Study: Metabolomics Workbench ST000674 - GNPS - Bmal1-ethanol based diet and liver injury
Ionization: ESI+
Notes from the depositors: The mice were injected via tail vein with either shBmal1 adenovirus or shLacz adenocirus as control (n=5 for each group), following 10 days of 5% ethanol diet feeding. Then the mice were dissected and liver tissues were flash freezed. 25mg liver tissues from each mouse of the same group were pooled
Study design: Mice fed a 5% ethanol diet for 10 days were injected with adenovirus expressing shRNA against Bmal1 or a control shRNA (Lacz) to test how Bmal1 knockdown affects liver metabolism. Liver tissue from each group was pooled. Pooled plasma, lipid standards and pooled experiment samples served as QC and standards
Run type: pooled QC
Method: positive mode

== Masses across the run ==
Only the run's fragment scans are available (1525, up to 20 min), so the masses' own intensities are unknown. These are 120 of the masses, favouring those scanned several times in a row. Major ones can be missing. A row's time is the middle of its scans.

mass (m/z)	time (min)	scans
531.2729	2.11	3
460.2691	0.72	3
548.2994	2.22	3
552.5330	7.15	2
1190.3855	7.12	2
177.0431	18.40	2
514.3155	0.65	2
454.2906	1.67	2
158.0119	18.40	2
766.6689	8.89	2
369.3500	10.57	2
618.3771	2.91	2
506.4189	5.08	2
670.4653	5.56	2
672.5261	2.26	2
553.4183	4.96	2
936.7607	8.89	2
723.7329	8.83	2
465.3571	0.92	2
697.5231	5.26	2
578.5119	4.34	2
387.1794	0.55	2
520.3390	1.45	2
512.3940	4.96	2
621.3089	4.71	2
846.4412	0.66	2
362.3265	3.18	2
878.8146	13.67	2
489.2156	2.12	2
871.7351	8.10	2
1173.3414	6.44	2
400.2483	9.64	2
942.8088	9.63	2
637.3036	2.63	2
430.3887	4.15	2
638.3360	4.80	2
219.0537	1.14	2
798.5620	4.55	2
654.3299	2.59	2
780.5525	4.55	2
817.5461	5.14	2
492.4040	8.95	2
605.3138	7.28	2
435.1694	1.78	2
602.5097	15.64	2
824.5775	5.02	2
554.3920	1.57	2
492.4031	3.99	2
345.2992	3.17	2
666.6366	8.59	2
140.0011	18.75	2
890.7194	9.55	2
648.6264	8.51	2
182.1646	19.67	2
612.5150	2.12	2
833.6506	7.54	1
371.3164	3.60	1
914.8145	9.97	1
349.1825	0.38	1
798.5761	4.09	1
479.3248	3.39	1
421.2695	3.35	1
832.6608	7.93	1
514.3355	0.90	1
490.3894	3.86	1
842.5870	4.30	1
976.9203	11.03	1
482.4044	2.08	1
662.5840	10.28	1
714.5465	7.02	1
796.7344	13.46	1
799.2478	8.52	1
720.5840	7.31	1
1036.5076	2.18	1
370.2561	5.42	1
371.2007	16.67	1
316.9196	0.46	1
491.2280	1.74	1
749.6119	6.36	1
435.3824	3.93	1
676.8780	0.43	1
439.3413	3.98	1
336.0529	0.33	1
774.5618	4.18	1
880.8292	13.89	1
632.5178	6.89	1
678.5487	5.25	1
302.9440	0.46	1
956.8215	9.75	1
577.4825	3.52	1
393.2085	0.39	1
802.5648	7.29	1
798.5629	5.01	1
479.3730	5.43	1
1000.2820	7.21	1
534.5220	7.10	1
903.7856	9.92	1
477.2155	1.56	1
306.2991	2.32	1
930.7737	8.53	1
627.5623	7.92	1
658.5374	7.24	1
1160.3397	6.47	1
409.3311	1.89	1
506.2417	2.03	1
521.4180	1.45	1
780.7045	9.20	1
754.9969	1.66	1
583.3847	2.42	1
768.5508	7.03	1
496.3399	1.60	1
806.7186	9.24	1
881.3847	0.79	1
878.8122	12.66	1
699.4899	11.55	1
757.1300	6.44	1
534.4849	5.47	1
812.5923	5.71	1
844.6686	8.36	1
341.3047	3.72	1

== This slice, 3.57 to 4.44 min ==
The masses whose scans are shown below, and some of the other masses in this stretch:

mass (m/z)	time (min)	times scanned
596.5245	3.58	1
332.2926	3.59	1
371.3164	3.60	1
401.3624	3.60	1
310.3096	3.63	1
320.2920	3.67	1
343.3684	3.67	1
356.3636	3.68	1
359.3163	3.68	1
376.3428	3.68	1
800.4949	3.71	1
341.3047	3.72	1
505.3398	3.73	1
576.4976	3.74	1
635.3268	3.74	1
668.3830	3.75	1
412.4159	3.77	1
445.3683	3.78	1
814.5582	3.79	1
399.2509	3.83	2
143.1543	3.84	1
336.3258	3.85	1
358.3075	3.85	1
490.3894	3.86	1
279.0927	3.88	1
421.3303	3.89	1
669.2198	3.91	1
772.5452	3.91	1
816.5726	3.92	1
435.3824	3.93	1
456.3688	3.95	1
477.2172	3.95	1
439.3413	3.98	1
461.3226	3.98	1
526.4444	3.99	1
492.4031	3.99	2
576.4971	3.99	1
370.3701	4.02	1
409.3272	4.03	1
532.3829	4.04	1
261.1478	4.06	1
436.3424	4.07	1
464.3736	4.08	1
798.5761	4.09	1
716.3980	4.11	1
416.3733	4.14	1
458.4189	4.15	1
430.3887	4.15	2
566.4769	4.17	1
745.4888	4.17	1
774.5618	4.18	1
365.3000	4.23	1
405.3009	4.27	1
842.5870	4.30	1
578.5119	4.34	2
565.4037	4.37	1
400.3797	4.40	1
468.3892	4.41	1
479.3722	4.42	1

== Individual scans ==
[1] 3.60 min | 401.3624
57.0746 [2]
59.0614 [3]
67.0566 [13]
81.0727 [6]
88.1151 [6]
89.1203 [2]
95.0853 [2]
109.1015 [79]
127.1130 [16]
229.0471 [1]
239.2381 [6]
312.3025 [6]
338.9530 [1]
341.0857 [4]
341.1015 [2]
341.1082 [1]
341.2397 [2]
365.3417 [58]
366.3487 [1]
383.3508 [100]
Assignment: Likely formula C24H48O4 ([M+H]+, ion C24H49O4+).
Peaks: 109.1015: C8H13+; 127.1130: C8H15O+; 239.2381: C16H31O+; 365.3417: C24H45O2+ (2 H2O lost); 383.3508: C24H47O3+ (H2O lost)

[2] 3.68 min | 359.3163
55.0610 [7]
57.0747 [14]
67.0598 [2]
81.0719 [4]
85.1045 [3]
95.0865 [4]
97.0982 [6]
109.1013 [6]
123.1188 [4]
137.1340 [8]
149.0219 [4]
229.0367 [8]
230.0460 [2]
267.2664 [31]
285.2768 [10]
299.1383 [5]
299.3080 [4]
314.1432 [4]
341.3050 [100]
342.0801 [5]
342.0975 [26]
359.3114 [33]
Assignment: Tentatively the lipid MG 18:0 (C21H42O4, [M+H]+). This scan alone may not settle the call.
Peaks: 109.1013: C8H13+; 341.3050: C21H41O3+ (H2O lost)

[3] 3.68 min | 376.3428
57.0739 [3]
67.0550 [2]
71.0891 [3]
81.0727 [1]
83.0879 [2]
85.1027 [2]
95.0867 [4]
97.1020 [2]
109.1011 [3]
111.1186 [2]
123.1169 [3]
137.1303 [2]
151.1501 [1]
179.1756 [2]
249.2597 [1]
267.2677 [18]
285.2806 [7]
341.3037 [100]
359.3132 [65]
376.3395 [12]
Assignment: Appears at about the same time as scan 2, and together they fit one molecule, C21H42O4, as [M+H]+ there and [M+NH4]+ here. So this ion is probably C21H46NO4+.
Peaks: 95.0867: C7H11+; 267.2677: C18H35O+; 285.2806: C18H37O2+ (C3H9NO2 lost); 341.3037: C21H41O3+ (H2O + NH3 lost); 376.3395: precursor

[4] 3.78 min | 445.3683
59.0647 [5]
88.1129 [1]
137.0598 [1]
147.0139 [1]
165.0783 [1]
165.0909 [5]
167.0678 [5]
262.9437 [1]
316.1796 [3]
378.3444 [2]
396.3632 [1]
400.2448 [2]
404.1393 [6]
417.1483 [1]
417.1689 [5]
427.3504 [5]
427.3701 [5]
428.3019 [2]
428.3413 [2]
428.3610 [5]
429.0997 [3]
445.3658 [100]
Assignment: Tentative composition C29H49O3+. This scan alone may not settle the call.

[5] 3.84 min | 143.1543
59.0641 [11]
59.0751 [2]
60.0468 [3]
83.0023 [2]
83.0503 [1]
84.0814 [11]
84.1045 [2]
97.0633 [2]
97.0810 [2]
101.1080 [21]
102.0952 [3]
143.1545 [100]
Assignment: Likely formula C8H18N2 ([M+H]+, ion C8H19N2+).
Structure candidates for C8H18N2 [M+H]+, most likely first: N,N'-di(propan-2-yl)ethene-1,2-diamine, CC(C)NC=CNC(C)C, p=0.06; N,N'-di(propan-2-yl)ethanimidamide, CC(=NC(C)C)NC(C)C, p=0.06; other, p=0.88
Peaks: 84.0814: C5H10N+ (C3H9N lost); 101.1080: C5H13N2+ (C3H6 lost); 143.1545: precursor

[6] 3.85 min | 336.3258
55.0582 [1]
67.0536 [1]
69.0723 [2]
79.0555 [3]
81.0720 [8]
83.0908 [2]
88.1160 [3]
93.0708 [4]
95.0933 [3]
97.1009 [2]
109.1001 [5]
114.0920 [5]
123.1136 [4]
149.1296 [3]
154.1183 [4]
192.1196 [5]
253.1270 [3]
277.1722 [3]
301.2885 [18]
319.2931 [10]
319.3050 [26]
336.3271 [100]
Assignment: Composition C22H42NO+; not identified further. This scan alone may not settle the call.

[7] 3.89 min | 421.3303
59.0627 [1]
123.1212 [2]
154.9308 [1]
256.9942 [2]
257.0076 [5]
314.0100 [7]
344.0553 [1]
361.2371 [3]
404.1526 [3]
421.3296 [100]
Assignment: Tentative composition C26H45O4+.

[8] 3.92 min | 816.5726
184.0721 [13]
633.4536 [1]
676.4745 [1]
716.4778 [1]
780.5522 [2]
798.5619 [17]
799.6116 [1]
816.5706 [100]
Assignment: Mass differences fit H2O to 798.5619, 2 H2O to 780.5522.

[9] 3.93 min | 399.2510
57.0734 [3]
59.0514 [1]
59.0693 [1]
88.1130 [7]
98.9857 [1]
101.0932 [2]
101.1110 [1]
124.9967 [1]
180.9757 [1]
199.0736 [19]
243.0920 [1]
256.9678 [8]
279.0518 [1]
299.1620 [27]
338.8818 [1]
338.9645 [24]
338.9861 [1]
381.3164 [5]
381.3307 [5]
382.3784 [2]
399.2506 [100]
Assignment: Tentative composition C18H40O7P+. This scan alone may not settle the call.

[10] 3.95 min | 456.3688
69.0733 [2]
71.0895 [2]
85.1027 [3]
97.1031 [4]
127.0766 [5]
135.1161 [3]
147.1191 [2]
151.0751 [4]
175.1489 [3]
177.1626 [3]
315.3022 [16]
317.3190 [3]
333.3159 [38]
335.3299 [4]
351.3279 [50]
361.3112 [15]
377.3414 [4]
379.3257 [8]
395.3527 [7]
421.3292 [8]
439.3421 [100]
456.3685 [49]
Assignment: Likely formula C26H46O5 ([M+NH4]+, ion C26H50NO5+).
Structure candidates for C26H46O5 [M+NH4]+, most likely first: CCCCCCCCCCCCCCCCCC=C1CC(CO)(COC(C)=O)OC1=O, p=0.46; other, p=0.54
Peaks: 333.3159: C23H41O+; 351.3279: C23H43O2+; 361.3112: C24H41O2+; 377.3414: C25H45O2+ (CH5NO3 lost); 395.3527: C25H47O3+ (CH3NO2 lost); 421.3292: C26H45O4+ (H2O + NH3 lost); 439.3421: C26H47O5+ (NH3 lost); 456.3685: precursor

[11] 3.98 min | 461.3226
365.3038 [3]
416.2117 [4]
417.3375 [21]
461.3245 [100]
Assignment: Appears at about the same time as scan 10, and the two masses fit one molecule, C26H46O5, as [M+NH4]+ there and [M+Na]+ here. That would make the ion C26H46NaO5+.

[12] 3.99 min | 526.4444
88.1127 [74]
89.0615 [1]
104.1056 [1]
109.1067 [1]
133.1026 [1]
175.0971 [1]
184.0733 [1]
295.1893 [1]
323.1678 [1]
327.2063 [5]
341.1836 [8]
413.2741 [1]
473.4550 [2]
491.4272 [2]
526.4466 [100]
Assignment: Small ions: 88.1127 C5H14N+. Candidate ion formulas, none certain: C31H60NO5+ 0.46.

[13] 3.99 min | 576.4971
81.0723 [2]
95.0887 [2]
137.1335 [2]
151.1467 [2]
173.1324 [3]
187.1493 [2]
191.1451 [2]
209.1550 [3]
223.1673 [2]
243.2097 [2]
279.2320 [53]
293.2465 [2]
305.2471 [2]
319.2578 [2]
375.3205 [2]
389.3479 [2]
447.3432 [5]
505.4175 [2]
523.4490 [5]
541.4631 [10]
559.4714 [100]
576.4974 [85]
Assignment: Likely formula C36H62O4 ([M+NH4]+, ion C36H66NO4+). Likely class: Fatty Acyls.
Peaks: 279.2320: C18H31O2+; 523.4490: C36H59O2+ (2 H2O + NH3 lost); 541.4631: C36H61O3+ (H2O + NH3 lost); 559.4714: C36H63O4+ (NH3 lost); 576.4974: precursor

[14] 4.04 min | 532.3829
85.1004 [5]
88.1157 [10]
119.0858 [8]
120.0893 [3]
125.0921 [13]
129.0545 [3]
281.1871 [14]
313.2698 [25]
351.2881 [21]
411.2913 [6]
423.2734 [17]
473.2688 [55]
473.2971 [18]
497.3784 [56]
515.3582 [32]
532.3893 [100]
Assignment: Mass differences fit NH3 to 515.3582. Small ions: 119.0858 C9H11+, 85.1004 C6H13+.

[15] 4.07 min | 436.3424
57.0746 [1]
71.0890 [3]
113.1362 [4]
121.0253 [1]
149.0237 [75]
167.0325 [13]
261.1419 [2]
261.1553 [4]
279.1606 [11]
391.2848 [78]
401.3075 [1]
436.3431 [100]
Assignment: Likely formula C26H42O4 ([M+NH4]+, ion C26H46NO4+). Likely class: Benzene and substituted derivatives.
Peaks: 149.0237: C8H5O3+; 279.1606: C16H23O4+; 391.2848: C24H39O4+ (C2H7N lost); 436.3431: precursor

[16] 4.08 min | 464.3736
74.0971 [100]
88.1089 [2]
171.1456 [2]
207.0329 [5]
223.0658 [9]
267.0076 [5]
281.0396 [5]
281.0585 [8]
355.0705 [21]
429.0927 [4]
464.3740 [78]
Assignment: Tentative composition C28H50NO4+.
Peaks: 74.0971: C4H12N+; 464.3740: precursor

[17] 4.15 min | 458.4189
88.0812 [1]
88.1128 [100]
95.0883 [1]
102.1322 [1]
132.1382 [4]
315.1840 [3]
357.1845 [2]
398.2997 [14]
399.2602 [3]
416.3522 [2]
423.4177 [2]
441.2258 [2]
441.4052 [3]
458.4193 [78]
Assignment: Small ions: 88.1128 C5H14N+. Candidate ion formulas, none certain: C27H56NO4+ 0.62.

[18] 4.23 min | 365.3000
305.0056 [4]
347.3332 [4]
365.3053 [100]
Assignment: Tentative composition C21H42NaO3+. This ion alone may not settle the call.

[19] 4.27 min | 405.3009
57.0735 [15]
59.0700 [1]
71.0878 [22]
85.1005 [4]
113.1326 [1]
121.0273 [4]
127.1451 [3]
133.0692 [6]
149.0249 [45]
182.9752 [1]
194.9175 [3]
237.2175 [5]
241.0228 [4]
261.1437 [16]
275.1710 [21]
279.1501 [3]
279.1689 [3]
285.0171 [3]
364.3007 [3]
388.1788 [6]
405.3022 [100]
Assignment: Tentative composition C25H41O4+. This scan alone may not settle the call.

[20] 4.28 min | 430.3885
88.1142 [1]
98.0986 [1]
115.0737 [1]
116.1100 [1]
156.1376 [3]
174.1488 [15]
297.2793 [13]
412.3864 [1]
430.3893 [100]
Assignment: Likely formula C25H51NO4 ([M+H]+, ion C25H52NO4+).
Structure candidates for C25H51NO4 [M+H]+, most likely first: CCCCCCCCCCCCCCCC(=O)OC(C)CN(CC(C)O)CC(C)O (in silico), p=0.17; other, p=0.83
Peaks: 156.1376: C9H18NO+; 174.1488: C9H20NO2+; 297.2793: C19H37O2+; 430.3893: precursor

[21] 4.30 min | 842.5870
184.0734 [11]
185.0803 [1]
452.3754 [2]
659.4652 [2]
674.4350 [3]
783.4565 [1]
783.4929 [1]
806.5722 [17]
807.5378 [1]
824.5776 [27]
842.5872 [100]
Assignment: Mass differences fit H2O to 824.5776, 2 H2O to 806.5722.

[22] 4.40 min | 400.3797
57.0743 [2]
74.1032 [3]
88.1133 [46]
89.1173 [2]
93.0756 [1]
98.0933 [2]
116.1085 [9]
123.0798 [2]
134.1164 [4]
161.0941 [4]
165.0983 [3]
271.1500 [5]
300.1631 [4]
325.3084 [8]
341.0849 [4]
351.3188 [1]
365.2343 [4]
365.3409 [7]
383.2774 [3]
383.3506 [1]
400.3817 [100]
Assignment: Likely formula C24H49NO3 ([M+H]+, ion C24H50NO3+).
Structure candidates for C24H49NO3 [M+H]+, most likely first: N,N-bis(3-hydroxypropyl)octadecanamide, CCCCCCCCCCCCCCCCCC(=O)N(CCCO)CCCO, p=0.10; N,N-bis(2-hydroxypropyl)octadecanamide, CCCCCCCCCCCCCCCCCC(=O)N(CC(C)O)CC(C)O, p=0.04; other, p=0.86
Peaks: 88.1133: C5H14N+; 325.3084: C21H41O2+ (C3H9NO lost); 365.3409: C24H45O2+ (H2O + NH3 lost); 400.3817: precursor

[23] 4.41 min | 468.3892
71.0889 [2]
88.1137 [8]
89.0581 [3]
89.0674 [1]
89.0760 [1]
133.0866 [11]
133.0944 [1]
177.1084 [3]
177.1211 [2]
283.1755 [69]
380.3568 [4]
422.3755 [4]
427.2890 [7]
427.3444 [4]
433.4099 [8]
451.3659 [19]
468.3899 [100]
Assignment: Tentative composition C24H54NO7+. The call may need more than this one scan.
Peaks: 283.1755: C12H27O7+; 451.3659: C24H51O7+ (NH3 lost); 468.3899: precursor

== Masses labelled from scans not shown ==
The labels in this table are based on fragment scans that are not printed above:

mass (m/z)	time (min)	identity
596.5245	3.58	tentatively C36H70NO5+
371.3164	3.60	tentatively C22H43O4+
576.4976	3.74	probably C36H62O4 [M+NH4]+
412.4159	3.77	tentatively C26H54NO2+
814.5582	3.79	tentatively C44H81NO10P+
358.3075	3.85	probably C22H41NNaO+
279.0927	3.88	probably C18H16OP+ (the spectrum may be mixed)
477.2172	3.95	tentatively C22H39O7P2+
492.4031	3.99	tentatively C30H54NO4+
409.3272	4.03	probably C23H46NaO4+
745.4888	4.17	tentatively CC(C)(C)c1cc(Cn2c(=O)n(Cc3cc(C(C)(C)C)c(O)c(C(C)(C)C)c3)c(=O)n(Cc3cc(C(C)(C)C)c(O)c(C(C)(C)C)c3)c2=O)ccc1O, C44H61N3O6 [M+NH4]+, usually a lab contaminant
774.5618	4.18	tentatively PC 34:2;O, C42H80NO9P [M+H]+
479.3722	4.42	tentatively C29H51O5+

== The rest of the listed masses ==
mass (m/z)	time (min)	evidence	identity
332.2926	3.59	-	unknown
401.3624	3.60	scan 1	probably C24H48O4 [M+H]+
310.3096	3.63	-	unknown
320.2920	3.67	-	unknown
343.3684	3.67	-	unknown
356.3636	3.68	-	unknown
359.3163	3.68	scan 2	tentatively MG 18:0, C21H42O4 [M+H]+
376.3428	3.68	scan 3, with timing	probably [M+NH4]+ of the molecule that gives 359.3163 (tentatively MG 18:0)
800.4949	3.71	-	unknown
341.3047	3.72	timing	probably [M+H-H2O]+ of the molecule that gives 359.3163 (tentatively MG 18:0)
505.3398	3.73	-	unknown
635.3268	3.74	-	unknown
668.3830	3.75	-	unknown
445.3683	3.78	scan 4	tentatively C29H49O3+
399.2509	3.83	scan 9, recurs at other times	tentatively C18H40O7P+ (perhaps background, or a peak's tail)
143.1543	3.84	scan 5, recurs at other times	probably C8H18N2 [M+H]+ (perhaps background, or a peak's tail)
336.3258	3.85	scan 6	probably C22H42NO+
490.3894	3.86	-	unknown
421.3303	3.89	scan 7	tentatively C26H45O4+
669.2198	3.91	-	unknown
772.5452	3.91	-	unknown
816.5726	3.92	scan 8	unknown
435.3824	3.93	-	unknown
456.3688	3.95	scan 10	probably C26H46O5 [M+NH4]+
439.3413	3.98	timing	probably [M+H]+ of the molecule that gives 456.3688 (C26H46O5)
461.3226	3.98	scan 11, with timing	probably [M+Na]+ of the molecule that gives 456.3688 (C26H46O5)
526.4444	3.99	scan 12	unknown
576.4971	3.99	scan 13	probably C36H62O4 [M+NH4]+
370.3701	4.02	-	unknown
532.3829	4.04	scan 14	unknown
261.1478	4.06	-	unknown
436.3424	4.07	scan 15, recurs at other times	probably C26H42O4 [M+NH4]+ (perhaps background, or a peak's tail)
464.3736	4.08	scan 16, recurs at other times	tentatively C28H50NO4+ (perhaps background, or a peak's tail)
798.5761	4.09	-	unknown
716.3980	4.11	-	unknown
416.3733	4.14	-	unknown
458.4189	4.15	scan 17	unknown
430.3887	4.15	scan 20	probably C25H51NO4 [M+H]+
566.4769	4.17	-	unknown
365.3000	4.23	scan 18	tentatively C21H42NaO3+
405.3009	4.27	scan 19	tentatively C25H41O4+
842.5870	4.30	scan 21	unknown
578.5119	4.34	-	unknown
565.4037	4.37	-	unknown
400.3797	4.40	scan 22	probably C24H49NO3 [M+H]+
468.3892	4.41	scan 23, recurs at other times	tentatively C24H54NO7+ (perhaps background, or a peak's tail)

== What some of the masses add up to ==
- At 3.68 min, 3 masses probably come from one molecule, tentatively MG 18:0 (C21H42O4): 359.3163 [M+H]+, 376.3428 [M+NH4]+ and 341.3047 [M+H-H2O]+.
- At 3.95 min, 3 masses probably come from one molecule, C26H46O5: 456.3688 [M+NH4]+, 439.3413 [M+H]+ and 461.3226 [M+Na]+.